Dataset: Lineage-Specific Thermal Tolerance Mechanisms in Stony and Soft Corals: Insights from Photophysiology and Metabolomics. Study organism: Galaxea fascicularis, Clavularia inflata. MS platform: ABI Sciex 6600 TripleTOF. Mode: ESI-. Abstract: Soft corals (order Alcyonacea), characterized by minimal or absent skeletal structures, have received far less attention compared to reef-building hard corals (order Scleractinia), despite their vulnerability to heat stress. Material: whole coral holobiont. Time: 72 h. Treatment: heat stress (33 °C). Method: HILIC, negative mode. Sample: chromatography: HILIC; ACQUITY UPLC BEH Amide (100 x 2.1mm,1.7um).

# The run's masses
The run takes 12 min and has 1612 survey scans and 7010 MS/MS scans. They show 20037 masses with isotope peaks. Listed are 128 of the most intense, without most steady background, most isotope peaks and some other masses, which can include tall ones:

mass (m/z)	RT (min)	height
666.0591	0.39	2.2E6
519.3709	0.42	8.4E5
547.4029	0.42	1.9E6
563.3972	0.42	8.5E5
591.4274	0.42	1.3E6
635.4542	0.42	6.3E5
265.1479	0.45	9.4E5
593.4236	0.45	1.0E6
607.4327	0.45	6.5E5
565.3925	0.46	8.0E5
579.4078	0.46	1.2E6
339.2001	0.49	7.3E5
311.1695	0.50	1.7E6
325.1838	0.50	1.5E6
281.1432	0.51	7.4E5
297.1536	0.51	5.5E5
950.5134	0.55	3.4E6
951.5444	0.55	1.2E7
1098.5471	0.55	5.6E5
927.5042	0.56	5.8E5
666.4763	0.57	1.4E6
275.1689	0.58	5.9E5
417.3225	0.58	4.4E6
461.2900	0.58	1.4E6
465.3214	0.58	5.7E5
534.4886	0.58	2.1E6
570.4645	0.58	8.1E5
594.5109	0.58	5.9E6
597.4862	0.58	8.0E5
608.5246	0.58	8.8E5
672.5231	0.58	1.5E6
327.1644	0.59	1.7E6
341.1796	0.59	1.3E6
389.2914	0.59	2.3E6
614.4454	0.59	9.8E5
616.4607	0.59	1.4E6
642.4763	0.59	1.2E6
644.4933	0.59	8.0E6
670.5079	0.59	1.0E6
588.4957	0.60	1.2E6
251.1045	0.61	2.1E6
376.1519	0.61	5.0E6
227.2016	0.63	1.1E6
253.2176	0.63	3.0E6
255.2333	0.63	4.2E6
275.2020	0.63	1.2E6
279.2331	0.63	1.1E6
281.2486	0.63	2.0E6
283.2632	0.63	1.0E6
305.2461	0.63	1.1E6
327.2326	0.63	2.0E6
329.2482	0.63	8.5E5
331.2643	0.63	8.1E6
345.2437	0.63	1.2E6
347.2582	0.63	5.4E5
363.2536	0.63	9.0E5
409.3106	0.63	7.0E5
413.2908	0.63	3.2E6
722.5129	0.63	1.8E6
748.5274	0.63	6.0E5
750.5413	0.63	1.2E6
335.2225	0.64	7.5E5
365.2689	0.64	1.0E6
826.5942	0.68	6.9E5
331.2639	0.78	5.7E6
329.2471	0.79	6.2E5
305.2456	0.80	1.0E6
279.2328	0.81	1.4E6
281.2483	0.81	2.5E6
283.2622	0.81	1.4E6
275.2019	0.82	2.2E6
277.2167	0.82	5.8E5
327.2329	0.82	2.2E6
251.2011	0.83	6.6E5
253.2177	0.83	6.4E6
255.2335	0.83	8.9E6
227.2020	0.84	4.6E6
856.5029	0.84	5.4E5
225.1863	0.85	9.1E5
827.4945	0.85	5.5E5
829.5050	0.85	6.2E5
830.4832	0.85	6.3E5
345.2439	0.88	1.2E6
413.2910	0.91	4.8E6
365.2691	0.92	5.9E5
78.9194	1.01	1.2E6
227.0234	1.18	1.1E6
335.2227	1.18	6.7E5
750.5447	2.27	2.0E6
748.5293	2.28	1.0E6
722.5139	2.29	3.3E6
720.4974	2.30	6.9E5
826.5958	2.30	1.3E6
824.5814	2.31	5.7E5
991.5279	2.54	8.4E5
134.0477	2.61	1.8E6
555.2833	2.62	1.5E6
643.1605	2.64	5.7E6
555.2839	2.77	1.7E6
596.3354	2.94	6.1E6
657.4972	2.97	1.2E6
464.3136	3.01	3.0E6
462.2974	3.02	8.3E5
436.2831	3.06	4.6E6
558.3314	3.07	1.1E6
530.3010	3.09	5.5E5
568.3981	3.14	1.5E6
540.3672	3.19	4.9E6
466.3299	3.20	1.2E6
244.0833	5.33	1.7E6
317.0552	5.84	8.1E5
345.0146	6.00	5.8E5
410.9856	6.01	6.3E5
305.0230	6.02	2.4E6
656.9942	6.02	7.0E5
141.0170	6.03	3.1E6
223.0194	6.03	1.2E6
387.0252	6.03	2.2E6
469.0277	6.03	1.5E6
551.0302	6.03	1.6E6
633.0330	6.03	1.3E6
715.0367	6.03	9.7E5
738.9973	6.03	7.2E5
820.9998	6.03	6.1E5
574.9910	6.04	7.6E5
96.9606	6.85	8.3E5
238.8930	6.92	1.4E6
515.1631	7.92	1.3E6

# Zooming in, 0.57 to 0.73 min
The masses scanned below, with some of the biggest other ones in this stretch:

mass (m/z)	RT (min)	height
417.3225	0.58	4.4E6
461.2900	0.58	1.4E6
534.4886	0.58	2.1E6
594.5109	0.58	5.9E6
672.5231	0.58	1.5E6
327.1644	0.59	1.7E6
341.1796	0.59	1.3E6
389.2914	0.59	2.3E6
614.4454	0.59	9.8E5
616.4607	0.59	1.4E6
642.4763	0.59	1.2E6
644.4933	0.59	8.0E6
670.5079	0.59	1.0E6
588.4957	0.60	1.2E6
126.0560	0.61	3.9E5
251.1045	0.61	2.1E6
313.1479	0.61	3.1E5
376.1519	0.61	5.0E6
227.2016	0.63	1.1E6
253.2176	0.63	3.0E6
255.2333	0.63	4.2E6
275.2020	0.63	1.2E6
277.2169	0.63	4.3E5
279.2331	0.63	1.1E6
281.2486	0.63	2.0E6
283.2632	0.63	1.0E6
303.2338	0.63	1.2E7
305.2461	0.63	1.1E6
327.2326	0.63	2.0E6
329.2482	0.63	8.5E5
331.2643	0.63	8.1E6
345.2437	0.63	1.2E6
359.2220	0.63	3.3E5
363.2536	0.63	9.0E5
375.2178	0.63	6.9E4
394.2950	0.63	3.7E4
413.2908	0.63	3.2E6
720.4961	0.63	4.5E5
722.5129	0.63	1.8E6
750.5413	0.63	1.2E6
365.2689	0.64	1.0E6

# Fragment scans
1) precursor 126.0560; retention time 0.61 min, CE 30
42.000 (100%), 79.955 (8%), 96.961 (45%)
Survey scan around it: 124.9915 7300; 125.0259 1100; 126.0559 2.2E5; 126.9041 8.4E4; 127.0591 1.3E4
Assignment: Composition C6H8NO2-; not identified further. This scan alone may not settle the call. Some main peaks are unassigned, so the spectrum may be mixed.

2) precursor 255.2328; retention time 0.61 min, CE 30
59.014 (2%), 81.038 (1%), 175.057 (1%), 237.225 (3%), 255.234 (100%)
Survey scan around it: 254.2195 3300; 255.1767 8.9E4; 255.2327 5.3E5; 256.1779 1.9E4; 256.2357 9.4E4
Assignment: Composition C16H31O2-; not identified further. This scan alone may not settle the call.

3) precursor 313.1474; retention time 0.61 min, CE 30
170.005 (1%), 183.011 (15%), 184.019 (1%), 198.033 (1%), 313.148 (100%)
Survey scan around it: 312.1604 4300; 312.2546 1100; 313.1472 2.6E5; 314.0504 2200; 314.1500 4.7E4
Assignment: C16H25O4S-; most likely C16H26O4S as [M-H]-. No structure assigned. Likely class: Benzene and substituted derivatives.
Assigned peaks: m/z 313.148 C16H25O4S- precursor | m/z 183.011 C8H7O3S-

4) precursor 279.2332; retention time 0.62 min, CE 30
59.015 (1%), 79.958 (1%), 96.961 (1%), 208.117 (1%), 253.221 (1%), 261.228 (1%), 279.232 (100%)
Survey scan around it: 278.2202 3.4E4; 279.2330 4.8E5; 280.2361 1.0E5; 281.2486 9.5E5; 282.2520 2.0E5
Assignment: Composition C18H31O2-; not identified further. This scan alone may not settle the call.

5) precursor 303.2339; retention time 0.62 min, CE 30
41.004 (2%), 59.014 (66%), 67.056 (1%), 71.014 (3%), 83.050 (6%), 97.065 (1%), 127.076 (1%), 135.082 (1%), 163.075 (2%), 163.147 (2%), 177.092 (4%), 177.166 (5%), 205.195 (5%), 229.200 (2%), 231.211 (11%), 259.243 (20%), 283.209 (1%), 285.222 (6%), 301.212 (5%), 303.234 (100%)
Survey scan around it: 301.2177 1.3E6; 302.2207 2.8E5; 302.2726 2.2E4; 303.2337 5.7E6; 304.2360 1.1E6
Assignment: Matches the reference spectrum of FA 20:4: C20H32O2, ion [M-H]-. Compound class: fatty acid.
Assigned peaks: m/z 303.234 C20H31O2- precursor | m/z 285.222 C20H29O- (H2O lost) | m/z 259.243 C19H31- (CO2 lost) | m/z 231.211 C17H27- (C3H4O2 lost) | m/z 205.195 C15H25- (C5H6O2 lost) | m/z 177.092 C11H13O2- | m/z 83.050 C5H7O- | m/z 71.014 C3H3O2- | m/z 59.014 C2H3O2-

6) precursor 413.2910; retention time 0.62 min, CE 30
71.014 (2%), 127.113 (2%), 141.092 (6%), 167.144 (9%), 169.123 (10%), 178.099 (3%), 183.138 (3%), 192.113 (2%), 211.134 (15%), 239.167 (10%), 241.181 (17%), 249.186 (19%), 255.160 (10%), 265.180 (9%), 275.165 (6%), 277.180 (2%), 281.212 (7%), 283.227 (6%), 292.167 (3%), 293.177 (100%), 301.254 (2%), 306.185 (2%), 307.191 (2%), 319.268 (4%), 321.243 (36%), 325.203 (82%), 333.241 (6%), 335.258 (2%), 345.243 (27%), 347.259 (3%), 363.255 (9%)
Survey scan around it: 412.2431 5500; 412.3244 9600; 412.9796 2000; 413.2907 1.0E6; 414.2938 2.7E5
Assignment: Tentative composition C23H41O6-.
Assigned peaks: m/z 363.255 C22H35O4- | m/z 345.243 C22H33O3- | m/z 333.241 C21H33O3- | m/z 325.203 C18H29O5- (C5H12O lost) | m/z 321.243 C20H33O3- (C3H8O3 lost) | m/z 283.227 C17H31O3- | m/z 281.212 C17H29O3- | m/z 265.180 C16H25O3- | m/z 255.160 C14H23O4- | m/z 249.186 C16H25O2- | m/z 241.181 C14H25O3- | m/z 239.167 C14H23O3- | m/z 211.134 C12H19O3- | m/z 169.123 C10H17O2- | m/z 167.144 C11H19O- | m/z 141.092 C8H13O2-

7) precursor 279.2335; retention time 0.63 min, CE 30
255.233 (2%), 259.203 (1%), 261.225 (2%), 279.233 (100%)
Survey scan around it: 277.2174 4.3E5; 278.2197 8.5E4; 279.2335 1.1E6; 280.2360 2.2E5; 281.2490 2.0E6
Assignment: Tentative composition C18H31O2-. This scan alone may not settle the call.

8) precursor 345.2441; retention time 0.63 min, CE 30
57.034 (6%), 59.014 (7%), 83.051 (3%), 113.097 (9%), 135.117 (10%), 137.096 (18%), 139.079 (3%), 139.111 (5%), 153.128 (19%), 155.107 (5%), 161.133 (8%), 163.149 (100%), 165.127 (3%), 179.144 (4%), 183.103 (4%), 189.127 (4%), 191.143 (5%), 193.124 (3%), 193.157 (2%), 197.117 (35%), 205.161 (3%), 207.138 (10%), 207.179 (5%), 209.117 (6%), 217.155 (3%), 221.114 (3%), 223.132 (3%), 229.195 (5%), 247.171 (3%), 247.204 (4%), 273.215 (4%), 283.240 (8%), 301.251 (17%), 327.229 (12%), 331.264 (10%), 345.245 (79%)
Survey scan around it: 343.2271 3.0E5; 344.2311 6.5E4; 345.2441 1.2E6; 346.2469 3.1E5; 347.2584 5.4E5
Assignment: Elutes with scan 6, which has this ion among its fragments, so it may be a piece broken off in the ion source. Without that clue: Tentatively the lipid FA 22:5;O (C22H34O3, [M-H]-).
Assigned peaks: m/z 345.245 C22H33O3- precursor | m/z 229.195 C17H25- | m/z 209.117 C12H17O3- | m/z 207.138 C13H19O2- | m/z 197.117 C11H17O3- | m/z 191.143 C13H19O- | m/z 183.103 C10H15O3- | m/z 163.149 C12H19- | m/z 161.133 C12H17- | m/z 155.107 C9H15O2- | m/z 153.128 C10H17O- | m/z 137.096 C9H13O- | m/z 135.117 C10H15- | m/z 113.097 C7H13O- | m/z 59.014 C2H3O2- | m/z 57.034 C3H5O-

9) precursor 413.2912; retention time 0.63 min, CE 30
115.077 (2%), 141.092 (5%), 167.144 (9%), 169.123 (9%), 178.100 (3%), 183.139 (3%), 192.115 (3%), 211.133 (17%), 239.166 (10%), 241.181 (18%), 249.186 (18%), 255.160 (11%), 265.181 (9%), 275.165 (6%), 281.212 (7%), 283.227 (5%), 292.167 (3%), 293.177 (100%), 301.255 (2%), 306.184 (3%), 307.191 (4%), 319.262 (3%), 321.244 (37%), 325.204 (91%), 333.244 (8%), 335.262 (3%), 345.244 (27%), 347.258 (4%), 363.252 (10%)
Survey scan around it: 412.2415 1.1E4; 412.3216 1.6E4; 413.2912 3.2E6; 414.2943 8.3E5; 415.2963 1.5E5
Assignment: Tentative composition C23H41O6-.
Assigned peaks: m/z 363.252 C22H35O4- | m/z 345.244 C22H33O3- | m/z 333.244 C21H33O3- | m/z 325.204 C18H29O5- (C5H12O lost) | m/z 321.244 C20H33O3- (C3H8O3 lost) | m/z 283.227 C17H31O3- | m/z 281.212 C17H29O3- | m/z 265.181 C16H25O3- | m/z 255.160 C14H23O4- | m/z 249.186 C16H25O2- | m/z 241.181 C14H25O3- | m/z 239.166 C14H23O3- | m/z 211.133 C12H19O3- | m/z 169.123 C10H17O2- | m/z 167.144 C11H19O- | m/z 141.092 C8H13O2-

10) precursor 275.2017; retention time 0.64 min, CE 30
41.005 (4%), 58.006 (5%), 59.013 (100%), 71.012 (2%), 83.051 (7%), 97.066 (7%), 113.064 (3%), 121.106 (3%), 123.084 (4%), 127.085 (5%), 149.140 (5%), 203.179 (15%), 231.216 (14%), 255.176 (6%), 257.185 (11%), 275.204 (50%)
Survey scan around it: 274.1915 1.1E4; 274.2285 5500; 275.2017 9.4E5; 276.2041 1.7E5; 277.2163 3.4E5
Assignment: C18H27O2-; most likely C18H28O2 as [M-H]-. No structure assigned. This scan alone may not settle the call.
Assigned peaks: m/z 275.204 C18H27O2- precursor | m/z 97.066 C6H9O- | m/z 83.051 C5H7O- | m/z 59.013 C2H3O2-

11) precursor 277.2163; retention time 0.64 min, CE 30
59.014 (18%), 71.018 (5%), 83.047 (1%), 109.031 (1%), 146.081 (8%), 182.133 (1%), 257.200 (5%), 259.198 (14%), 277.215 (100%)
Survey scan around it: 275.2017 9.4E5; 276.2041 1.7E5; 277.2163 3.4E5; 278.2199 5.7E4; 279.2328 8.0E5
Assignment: Tentative composition C16H30NaO2-. This ion alone may not settle the call.

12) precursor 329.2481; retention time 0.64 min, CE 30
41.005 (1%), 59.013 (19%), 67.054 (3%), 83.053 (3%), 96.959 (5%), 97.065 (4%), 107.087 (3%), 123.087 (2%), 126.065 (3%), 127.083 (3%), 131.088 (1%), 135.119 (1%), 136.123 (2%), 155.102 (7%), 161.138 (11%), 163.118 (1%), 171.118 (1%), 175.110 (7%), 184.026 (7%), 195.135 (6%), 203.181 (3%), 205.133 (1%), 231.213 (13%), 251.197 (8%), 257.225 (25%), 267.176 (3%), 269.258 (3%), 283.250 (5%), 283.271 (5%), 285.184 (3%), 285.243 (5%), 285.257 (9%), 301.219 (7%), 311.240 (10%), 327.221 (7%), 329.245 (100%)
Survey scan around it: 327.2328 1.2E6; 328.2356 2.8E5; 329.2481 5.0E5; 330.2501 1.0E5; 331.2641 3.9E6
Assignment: Neutral losses: H2O to 311.240. Low-mass fragments fit 171.118 C13H15-, 107.087 C8H11-, 59.013 C2H3O2-.

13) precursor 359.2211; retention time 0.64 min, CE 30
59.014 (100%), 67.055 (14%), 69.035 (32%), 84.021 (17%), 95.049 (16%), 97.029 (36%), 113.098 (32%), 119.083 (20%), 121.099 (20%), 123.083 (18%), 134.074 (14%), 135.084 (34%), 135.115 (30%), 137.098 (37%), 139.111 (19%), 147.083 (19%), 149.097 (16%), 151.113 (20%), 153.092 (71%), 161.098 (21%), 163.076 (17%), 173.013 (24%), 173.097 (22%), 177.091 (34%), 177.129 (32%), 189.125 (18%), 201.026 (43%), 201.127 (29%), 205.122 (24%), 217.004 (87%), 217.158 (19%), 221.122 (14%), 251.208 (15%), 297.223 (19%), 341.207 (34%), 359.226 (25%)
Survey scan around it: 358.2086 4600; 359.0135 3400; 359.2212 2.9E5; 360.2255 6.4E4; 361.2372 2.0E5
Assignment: C22H31O4-; most likely C22H32O4 as [M-H]-. No structure assigned.
Assigned peaks: m/z 359.226 C22H31O4- precursor | m/z 297.223 C21H29O- (CH2O3 lost) | m/z 205.122 C13H17O2- | m/z 201.127 C14H17O- | m/z 177.129 C12H17O- | m/z 173.097 C12H13O- | m/z 163.076 C10H11O2- | m/z 161.098 C11H13O- | m/z 153.092 C9H13O2- | m/z 151.113 C10H15O- | m/z 149.097 C10H13O- | m/z 137.098 C9H13O- | m/z 134.074 C9H10O-• | m/z 113.098 C7H13O- | m/z 97.029 C5H5O2- | m/z 69.035 C4H5O- | m/z 67.055 C5H7- | m/z 59.014 C2H3O2-

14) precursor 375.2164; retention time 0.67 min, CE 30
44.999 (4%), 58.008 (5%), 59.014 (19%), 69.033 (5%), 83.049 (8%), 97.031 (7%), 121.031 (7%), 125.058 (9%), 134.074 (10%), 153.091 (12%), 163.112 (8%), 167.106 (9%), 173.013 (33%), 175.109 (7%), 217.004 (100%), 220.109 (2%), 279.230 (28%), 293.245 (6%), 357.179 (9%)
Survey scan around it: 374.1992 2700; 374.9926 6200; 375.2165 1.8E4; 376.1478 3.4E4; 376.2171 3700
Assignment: Tentative composition C22H31O5-. Some main peaks are unassigned, so the spectrum may be mixed.

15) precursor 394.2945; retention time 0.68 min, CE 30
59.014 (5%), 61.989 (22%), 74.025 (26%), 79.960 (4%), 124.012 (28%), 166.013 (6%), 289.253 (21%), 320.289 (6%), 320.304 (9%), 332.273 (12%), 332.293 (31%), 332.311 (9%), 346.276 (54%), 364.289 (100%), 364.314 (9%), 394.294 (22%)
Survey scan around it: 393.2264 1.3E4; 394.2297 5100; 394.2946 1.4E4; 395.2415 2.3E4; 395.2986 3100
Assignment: Composition C23H40NO4-; not identified further.

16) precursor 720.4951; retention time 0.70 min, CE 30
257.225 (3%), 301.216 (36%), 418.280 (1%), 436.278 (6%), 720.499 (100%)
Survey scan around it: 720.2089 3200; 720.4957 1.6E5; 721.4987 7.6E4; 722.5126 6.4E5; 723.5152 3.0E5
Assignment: Tentatively the lipid PE O-36:6 (C41H72NO7P, [M-H]-).
Assigned peaks: m/z 720.499 C41H71NO7P- precursor | m/z 436.278 C25H41O4P-• | m/z 301.216 C20H29O2-

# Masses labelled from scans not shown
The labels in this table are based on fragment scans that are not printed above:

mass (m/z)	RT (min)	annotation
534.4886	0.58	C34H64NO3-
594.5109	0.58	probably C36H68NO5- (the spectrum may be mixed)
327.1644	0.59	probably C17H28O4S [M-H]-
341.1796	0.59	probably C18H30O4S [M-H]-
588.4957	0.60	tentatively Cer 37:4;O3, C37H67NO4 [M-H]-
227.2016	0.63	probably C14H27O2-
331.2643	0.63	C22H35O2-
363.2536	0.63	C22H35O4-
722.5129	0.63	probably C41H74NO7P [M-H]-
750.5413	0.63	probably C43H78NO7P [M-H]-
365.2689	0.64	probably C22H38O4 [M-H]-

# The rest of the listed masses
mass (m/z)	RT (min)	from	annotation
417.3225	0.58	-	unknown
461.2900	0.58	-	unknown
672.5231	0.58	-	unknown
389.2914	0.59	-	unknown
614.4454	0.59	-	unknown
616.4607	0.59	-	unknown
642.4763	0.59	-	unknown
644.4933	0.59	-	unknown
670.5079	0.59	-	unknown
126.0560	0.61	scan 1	probably C6H8NO2- (the spectrum may be mixed)
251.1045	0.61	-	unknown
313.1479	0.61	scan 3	probably C16H26O4S [M-H]-
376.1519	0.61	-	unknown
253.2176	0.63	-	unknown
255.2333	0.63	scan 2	probably C16H31O2-
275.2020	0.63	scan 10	probably C18H28O2 [M-H]-
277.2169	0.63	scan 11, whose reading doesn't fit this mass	unknown
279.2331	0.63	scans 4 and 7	probably C18H31O2-
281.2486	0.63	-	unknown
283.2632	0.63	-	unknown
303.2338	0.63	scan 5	putatively FA 20:4, C20H32O2 [M-H]-
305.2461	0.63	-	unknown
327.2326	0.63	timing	probably [M-H-H2O]- of the molecule that gives 345.2437 (tentatively FA 22:5;O)
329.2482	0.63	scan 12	unknown
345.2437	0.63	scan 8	tentatively FA 22:5;O, C22H34O3 [M-H]-
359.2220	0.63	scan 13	probably C22H32O4 [M-H]-
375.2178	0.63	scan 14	tentatively C22H31O5- (the spectrum may be mixed)
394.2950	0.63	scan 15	probably C23H40NO4-
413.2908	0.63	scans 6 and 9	tentatively C23H41O6-
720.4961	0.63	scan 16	tentatively PE O-36:6, C41H72NO7P [M-H]-

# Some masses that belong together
- At 0.63 min, 2 masses probably come from one molecule, tentatively FA 22:5;O (C22H34O3): 345.2437 [M-H]- and 327.2326 [M-H-H2O]-.